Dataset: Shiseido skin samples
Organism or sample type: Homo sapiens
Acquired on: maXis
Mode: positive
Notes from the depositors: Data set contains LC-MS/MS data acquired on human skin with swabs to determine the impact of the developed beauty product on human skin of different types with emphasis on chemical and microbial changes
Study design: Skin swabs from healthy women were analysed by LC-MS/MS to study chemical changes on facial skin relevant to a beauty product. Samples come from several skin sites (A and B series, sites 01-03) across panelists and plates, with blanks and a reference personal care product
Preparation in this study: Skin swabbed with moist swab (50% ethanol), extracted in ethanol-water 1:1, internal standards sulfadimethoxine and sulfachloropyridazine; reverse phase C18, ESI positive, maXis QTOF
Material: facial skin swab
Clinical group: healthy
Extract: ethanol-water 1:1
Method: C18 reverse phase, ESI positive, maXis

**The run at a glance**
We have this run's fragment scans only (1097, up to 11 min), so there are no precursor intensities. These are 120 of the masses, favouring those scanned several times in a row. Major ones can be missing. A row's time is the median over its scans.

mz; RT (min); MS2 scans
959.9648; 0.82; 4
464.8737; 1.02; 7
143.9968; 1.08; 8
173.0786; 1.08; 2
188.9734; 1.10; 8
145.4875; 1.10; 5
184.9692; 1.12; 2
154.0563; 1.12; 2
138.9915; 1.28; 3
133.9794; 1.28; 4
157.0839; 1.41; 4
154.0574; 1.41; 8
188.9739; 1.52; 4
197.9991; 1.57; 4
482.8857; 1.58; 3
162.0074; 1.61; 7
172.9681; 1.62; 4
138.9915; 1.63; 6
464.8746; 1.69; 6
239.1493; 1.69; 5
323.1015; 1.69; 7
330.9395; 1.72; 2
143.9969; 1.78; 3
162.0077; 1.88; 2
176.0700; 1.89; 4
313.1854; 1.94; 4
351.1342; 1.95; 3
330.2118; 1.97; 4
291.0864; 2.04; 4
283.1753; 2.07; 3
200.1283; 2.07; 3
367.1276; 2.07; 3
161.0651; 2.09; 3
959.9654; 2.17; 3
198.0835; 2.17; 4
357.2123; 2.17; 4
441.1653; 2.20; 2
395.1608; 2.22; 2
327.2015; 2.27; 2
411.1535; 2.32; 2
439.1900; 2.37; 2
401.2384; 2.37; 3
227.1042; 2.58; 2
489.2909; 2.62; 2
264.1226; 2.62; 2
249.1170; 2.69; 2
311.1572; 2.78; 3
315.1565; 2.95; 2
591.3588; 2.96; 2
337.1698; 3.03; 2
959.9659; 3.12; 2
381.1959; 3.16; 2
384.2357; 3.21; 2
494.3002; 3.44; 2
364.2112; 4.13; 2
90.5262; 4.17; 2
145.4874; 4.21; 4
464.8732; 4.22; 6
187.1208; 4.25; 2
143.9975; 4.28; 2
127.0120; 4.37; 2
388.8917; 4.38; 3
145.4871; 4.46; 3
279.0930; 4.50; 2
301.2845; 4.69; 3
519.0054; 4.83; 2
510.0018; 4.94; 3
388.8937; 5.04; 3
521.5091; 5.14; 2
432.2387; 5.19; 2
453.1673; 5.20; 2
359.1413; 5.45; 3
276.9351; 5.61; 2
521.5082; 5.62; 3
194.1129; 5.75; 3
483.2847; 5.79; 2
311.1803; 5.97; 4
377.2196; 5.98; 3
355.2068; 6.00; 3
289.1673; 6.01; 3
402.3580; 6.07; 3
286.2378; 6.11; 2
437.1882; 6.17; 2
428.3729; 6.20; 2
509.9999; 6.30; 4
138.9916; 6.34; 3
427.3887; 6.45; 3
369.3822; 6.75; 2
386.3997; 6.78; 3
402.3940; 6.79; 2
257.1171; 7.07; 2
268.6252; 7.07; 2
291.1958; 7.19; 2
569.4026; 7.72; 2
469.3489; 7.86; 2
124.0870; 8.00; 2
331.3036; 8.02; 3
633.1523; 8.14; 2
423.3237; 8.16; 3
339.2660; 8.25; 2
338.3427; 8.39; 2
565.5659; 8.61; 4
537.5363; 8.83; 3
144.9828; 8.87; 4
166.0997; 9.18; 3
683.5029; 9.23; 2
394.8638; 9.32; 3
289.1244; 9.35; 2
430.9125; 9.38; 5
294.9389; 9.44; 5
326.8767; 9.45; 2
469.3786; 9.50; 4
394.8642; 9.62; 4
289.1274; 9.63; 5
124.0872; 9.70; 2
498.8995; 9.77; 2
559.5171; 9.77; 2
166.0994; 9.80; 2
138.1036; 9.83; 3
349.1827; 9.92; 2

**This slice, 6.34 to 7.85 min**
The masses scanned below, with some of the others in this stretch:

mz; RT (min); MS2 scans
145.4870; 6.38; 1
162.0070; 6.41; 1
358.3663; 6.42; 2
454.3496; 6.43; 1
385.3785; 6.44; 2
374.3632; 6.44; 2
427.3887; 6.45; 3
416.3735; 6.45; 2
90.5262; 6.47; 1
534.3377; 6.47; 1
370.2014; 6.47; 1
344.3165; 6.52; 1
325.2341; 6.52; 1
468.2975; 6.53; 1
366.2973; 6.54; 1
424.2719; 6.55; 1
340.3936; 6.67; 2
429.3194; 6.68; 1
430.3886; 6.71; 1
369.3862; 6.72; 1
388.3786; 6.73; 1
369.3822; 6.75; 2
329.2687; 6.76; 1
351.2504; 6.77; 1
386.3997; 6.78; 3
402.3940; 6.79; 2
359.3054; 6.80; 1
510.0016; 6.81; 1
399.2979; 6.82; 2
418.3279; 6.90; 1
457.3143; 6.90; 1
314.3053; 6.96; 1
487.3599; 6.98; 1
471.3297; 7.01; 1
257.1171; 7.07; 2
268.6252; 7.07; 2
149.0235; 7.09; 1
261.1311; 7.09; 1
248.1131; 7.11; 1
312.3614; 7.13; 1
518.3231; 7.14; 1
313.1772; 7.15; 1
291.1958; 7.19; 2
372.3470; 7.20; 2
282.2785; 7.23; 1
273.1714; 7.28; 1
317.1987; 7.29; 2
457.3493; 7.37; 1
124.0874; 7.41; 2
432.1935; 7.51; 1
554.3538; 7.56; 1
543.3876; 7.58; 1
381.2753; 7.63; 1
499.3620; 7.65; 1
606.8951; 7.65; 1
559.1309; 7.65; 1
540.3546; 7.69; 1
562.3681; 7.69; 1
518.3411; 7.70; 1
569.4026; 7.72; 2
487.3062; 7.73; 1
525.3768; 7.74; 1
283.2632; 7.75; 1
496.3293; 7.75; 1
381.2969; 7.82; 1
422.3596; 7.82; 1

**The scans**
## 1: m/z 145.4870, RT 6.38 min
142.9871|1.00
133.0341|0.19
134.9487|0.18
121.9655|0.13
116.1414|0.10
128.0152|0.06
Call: Reads as inorganic or metal-containing ion. This scan alone may not settle the call.

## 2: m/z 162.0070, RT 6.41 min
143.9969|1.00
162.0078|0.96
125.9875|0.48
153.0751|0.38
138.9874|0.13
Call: Reads as inorganic or metal-containing ion. This scan alone may not settle the call.

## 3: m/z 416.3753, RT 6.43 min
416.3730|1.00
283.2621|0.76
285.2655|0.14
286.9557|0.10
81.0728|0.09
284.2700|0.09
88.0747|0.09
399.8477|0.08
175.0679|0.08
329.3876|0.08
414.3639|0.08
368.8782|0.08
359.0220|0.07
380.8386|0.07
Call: Tentative formulas, best first: C24H50NO4+, score 0.09. Fragments with one fitting formula: 88.0747 C4H10NO+.

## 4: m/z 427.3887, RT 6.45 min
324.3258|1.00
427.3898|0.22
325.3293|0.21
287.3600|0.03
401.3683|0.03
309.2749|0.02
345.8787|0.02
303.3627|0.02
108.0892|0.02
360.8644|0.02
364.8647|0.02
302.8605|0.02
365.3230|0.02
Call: Tentatively carboxymethyl-dimethyl-[3-(octadecanoylamino)propyl]azanium, CCCCCCCCCCCCCCCCCC(=O)NCCC[N+](C)(C)CC(=O)[O-] or a related isomer (C25H50N2O3, [M+H]+). This scan alone may not settle the call.
Peaks:
- 427.3898: precursor
- 324.3258: C21H42NO+ (loss of C4H9NO2)

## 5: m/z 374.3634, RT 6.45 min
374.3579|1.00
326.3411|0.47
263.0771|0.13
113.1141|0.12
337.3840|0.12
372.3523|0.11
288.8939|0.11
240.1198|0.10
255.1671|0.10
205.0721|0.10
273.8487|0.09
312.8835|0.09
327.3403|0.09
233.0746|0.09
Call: Tentative formulas, best first: C22H48NO3+, score 0.14.

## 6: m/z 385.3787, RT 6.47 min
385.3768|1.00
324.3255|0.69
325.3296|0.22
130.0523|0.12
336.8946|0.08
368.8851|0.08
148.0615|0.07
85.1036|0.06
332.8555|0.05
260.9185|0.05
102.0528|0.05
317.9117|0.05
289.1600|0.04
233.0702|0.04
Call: Ion C23H49N2O2+, likely [M+H]+ of C23H48N2O2; structure open. This scan alone may not settle the call.
Peaks:
- 385.3768: precursor
- 324.3255: C21H42NO+ (loss of C2H7NO)
Chance of each structure for C23H48N2O2 [M+H]+:
- 0.31 N,N-dimethyl-3-(octadecanoylamino)propan-1-amine oxide, CCCCCCCCCCCCCCCCCC(=O)NCCC[N+](C)(C)[O-]
- 0.69 other

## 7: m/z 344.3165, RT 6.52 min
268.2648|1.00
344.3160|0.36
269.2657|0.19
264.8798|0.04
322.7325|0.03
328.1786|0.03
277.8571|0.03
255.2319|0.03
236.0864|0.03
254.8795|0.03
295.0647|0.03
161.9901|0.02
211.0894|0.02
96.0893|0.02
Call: Ion C20H42NO3+, likely [M+H]+ of C20H41NO3; structure open. Likely class: Fatty Acyls. This scan alone may not settle the call.
Peaks:
- 344.3160: precursor
- 268.2648: C17H34NO+ (loss of C3H8O2)

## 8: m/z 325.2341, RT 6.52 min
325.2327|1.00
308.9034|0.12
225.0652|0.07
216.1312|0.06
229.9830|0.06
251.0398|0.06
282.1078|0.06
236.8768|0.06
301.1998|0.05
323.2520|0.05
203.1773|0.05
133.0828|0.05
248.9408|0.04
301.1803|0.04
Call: The ion is C17H34NaO4+. This ion alone may not settle the call.

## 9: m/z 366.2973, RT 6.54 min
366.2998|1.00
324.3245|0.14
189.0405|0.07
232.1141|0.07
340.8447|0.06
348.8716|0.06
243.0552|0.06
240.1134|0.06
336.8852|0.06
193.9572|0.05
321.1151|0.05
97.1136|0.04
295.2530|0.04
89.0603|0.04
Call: Elutes with scan 7, and together they fit one molecule, C20H41NO3, as [M+H]+ there and [M+Na]+ here. The ion is then C20H41NNaO3+.

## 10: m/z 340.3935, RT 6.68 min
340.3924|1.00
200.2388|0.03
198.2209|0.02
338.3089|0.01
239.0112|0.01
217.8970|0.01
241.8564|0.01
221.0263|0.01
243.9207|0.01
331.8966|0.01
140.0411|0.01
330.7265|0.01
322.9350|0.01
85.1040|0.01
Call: Best ion formula, uncertain: C23H50N+. This scan alone may not settle the call.

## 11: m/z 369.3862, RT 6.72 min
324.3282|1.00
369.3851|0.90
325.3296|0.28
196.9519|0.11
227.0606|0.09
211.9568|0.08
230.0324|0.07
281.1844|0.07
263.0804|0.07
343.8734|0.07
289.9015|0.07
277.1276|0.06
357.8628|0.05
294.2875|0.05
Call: [M+H]+ of C23H48N2O; probably Stearamidopropyl dimethylamine, CCCCCCCCCCCCCCCCCC(=O)NCCCN(C)C or a near isomer. Likely class: Fatty Acyls. This scan alone may not settle the call.
Peaks:
- 369.3851: precursor
- 324.3282: C21H42NO+ (loss of C2H7N)

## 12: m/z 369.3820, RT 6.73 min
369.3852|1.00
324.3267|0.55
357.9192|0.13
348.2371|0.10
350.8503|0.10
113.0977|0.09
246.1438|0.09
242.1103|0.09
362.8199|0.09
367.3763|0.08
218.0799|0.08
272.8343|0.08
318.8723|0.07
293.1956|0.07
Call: The ion is C23H49N2O+. This scan alone may not settle the call.

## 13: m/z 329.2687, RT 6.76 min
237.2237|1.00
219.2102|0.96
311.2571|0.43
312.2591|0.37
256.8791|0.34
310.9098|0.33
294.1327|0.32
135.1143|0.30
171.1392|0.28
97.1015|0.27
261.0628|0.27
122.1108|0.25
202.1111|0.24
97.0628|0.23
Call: Ion C19H37O4+, likely [M+H]+ of C19H36O4; structure open.

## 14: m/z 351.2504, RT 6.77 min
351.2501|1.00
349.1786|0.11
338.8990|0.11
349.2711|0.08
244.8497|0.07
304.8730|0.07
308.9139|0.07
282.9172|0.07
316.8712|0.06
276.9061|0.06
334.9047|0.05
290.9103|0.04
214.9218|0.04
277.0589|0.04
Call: Appears at about the same time as scan 13, and the two masses fit one molecule, C19H36O4, as [M+H]+ there and [M+Na]+ here. The ion is then C19H36NaO4+.

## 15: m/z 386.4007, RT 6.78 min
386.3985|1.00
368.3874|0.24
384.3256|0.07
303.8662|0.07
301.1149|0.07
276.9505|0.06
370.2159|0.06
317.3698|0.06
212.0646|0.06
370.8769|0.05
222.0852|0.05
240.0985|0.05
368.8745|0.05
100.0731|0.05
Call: Best ion formula, uncertain: C24H52NO2+. This scan alone may not settle the call.

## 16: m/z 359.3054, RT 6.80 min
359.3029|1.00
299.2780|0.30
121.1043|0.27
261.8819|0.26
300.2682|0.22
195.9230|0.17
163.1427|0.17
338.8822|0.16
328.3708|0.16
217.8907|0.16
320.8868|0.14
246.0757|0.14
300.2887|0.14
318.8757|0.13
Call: Best ion formula, uncertain: C23H39N2O+. This scan alone may not settle the call. Some main peaks are unassigned, so the spectrum may be mixed.

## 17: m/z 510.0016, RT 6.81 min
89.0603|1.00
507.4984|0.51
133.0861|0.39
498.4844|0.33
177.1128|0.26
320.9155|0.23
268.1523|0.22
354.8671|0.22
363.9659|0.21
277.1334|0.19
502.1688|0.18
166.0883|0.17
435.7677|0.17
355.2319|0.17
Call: Fragments with one fitting formula: 89.0603 C4H9O2+. Commonly read as 89.0603 (polyethylene glycol unit), though other structures fit.

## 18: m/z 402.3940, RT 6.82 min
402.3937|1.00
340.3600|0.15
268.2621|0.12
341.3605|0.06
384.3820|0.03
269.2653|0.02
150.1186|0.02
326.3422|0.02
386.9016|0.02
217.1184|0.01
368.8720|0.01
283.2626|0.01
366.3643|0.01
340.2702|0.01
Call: Best ion formula, uncertain: C24H52NO3+.

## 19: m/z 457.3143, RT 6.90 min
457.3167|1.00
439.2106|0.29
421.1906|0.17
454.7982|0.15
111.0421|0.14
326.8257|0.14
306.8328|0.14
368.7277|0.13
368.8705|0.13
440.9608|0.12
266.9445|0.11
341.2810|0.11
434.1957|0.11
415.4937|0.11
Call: The ion is C23H46NaO7+. This ion alone may not settle the call. Some main peaks are unassigned, so the spectrum may be mixed.

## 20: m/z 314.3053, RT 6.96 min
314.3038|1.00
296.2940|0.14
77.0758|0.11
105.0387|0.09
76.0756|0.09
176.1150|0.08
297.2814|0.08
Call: Ion C19H40NO2+, likely [M+H]+ of C19H39NO2; structure open.
Peaks:
- 314.3038: precursor
- 297.2814: C19H37O2+ (loss of NH3)
- 296.2940: C19H38NO+ (loss of H2O)
- 76.0756: C3H10NO+
Chance of each structure for C19H39NO2 [M+H]+:
- 0.20 R-Palmitoyl-(2-methyl) Ethanolamide, CCCCCCCCCCCCCCCC(=O)NCC(C)O
- 0.05 N-(3-hydroxypropyl)hexadecanamide, CCCCCCCCCCCCCCCC(=O)NCCCO
- 0.75 other

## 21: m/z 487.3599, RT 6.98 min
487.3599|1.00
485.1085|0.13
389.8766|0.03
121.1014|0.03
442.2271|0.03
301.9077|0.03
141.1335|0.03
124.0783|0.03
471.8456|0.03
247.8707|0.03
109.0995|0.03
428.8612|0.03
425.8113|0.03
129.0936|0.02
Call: Best ion formula, uncertain: C25H52NaO7+. This ion alone may not settle the call.

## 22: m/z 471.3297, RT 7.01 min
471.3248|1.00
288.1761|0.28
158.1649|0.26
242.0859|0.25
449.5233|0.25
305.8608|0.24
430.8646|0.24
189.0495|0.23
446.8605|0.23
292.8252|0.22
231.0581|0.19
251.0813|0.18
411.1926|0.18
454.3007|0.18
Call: The ion is C24H48NaO7+. This ion alone may not settle the call. Some main peaks are unassigned, so the spectrum may be mixed.

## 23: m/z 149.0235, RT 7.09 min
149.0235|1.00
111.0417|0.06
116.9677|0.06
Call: Best ion formula, uncertain: C8H5O3+. Possibly formed in the source.

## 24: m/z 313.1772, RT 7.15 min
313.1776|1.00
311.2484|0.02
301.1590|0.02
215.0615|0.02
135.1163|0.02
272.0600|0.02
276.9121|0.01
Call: The ion is C18H26NaO3+. This ion alone may not settle the call.

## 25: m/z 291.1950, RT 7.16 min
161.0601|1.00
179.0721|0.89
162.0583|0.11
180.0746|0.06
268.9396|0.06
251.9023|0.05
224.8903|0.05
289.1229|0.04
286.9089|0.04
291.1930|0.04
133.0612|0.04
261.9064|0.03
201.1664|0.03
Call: Level 2: Octinoxate | C18H26O3 | [M+H]+ | CCCCC(CC)COC(=O)C=Cc1ccc(OC)cc1. (Cinnamic acids and derivatives).
Peaks:
- 291.1930: precursor
- 179.0721: C10H11O3+ (loss of C8H16)
- 161.0601: C10H9O2+ (loss of C8H18O)

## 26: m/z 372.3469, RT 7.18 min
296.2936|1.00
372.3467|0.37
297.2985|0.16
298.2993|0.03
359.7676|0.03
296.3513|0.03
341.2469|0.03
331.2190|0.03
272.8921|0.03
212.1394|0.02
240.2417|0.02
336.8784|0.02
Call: Tentatively N,N-bis(2-hydroxyethyl)octadecanamide, CCCCCCCCCCCCCCCCCC(=O)N(CCO)CCO or a related isomer (C22H45NO3, [M+H]+). Likely class: Fatty Acyls. This scan alone may not settle the call.
Peaks:
- 372.3467: precursor
- 296.2936: C19H38NO+ (loss of C3H8O2)

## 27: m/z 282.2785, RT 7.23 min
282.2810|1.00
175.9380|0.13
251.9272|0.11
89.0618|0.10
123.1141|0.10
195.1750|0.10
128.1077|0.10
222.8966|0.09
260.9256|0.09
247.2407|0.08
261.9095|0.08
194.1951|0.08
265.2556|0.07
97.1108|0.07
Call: The ion is C18H36NO+. This scan alone may not settle the call.

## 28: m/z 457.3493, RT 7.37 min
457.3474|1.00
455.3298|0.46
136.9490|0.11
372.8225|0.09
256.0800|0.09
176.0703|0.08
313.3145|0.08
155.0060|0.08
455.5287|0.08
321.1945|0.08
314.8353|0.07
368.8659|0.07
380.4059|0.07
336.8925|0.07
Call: Best ion formula, uncertain: C26H49O6+. This scan alone may not settle the call.

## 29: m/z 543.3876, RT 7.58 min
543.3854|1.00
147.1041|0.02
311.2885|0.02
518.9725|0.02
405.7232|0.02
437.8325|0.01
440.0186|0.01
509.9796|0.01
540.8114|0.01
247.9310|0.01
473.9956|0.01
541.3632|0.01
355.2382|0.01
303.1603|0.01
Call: The ion is C28H56NaO8+. This ion alone may not settle the call.

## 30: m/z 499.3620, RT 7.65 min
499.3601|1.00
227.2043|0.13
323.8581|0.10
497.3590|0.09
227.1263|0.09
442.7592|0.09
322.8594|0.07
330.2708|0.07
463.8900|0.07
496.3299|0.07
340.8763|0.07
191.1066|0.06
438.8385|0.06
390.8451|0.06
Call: The ion is C26H52NaO7+. This ion alone may not settle the call.

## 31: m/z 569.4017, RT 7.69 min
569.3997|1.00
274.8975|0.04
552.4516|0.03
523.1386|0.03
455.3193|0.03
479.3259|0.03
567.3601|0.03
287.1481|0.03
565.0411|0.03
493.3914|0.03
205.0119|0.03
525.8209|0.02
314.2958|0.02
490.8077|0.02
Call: The ion is C30H58NaO8+. This ion alone may not settle the call.

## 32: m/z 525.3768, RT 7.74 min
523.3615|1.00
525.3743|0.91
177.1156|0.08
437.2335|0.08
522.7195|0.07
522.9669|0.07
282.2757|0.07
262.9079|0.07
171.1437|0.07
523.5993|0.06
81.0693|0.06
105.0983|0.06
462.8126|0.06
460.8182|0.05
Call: The ion is C28H54NaO7+. This scan alone may not settle the call.

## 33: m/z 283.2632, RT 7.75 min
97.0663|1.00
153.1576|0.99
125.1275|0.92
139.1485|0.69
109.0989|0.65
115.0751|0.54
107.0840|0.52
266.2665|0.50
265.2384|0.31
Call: Ion C18H35O2+, likely [M+H]+ of C18H34O2; structure open.

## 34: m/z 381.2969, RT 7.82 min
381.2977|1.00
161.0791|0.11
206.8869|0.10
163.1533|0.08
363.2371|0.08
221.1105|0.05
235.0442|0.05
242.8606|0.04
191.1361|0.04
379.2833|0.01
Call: The ion is C21H42NaO4+. This ion alone may not settle the call.

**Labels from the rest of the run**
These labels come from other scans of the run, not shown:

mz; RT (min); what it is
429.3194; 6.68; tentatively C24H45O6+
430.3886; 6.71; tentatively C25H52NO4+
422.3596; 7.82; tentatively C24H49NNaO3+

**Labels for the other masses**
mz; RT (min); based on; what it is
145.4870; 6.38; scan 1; probably an inorganic or metal-containing ion
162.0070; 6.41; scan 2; probably an inorganic or metal-containing ion
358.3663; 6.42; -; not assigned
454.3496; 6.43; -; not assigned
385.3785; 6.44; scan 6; probably C23H48N2O2 [M+H]+
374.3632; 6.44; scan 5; not assigned
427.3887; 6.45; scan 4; tentatively carboxymethyl-dimethyl-[3-(octadecanoylamino)propyl]azanium or an isomer, C25H50N2O3 [M+H]+, usually a lab contaminant
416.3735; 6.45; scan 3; not assigned
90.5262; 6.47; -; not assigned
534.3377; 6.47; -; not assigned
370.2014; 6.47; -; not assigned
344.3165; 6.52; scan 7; probably C20H41NO3 [M+H]+
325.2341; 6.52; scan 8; probably C17H34NaO4+
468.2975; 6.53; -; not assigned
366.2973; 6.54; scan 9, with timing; probably [M+Na]+ of the molecule that gives 344.3165 (C20H41NO3)
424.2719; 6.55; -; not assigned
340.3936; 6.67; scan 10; tentatively C23H50N+
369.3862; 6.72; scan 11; likely Stearamidopropyl dimethylamine or an isomer, C23H48N2O [M+H]+, usually a lab contaminant
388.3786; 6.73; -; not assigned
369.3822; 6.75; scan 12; probably C23H49N2O+
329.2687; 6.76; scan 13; probably C19H36O4 [M+H]+
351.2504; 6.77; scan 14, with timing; probably [M+Na]+ of the molecule that gives 329.2687 (C19H36O4)
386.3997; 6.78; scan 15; tentatively C24H52NO2+
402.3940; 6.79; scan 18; tentatively C24H52NO3+
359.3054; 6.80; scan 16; tentatively C23H39N2O+ (the spectrum may be mixed)
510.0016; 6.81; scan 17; not assigned
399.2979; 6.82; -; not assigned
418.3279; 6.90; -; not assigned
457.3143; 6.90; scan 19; probably C23H46NaO7+ (the spectrum may be mixed)
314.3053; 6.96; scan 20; probably C19H39NO2 [M+H]+
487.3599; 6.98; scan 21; tentatively C25H52NaO7+
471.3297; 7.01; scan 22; probably C24H48NaO7+ (the spectrum may be mixed)
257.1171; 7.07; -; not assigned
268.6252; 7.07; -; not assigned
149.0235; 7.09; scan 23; tentatively C8H5O3+
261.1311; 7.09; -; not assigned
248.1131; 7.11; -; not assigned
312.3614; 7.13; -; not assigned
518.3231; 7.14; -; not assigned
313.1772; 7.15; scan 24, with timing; probably [M+Na]+ of the molecule that gives 291.1958 (putatively Octinoxate), usually a lab contaminant
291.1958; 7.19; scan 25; putatively Octinoxate, C18H26O3 [M+H]+, usually a lab contaminant
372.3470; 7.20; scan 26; tentatively N,N-bis(2-hydroxyethyl)octadecanamide or an isomer, C22H45NO3 [M+H]+, usually a lab contaminant
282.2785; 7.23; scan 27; probably C18H36NO+
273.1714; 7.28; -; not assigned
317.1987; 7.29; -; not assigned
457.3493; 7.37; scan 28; tentatively C26H49O6+
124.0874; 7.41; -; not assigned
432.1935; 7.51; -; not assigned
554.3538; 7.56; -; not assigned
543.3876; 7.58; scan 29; probably C28H56NaO8+
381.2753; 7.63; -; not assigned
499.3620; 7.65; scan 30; probably C26H52NaO7+
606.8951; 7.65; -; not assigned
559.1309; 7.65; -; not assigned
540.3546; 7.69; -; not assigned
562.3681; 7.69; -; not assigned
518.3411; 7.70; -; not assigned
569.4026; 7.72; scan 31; probably C30H58NaO8+
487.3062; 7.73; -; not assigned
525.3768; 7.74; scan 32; probably C28H54NaO7+
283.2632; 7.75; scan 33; probably C18H34O2 [M+H]+
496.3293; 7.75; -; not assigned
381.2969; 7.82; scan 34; probably C21H42NaO4+

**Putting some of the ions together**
- At 6.52 min, 2 masses probably come from one molecule, C20H41NO3: 344.3165 [M+H]+ and 366.2973 [M+Na]+.
- At 6.76 min, 2 masses probably come from one molecule, C19H36O4: 329.2687 [M+H]+ and 351.2504 [M+Na]+.
- At 7.19 min, 2 masses probably come from one molecule, putatively Octinoxate (C18H26O3), usually a lab contaminant: 291.1958 [M+H]+ and 313.1772 [M+Na]+.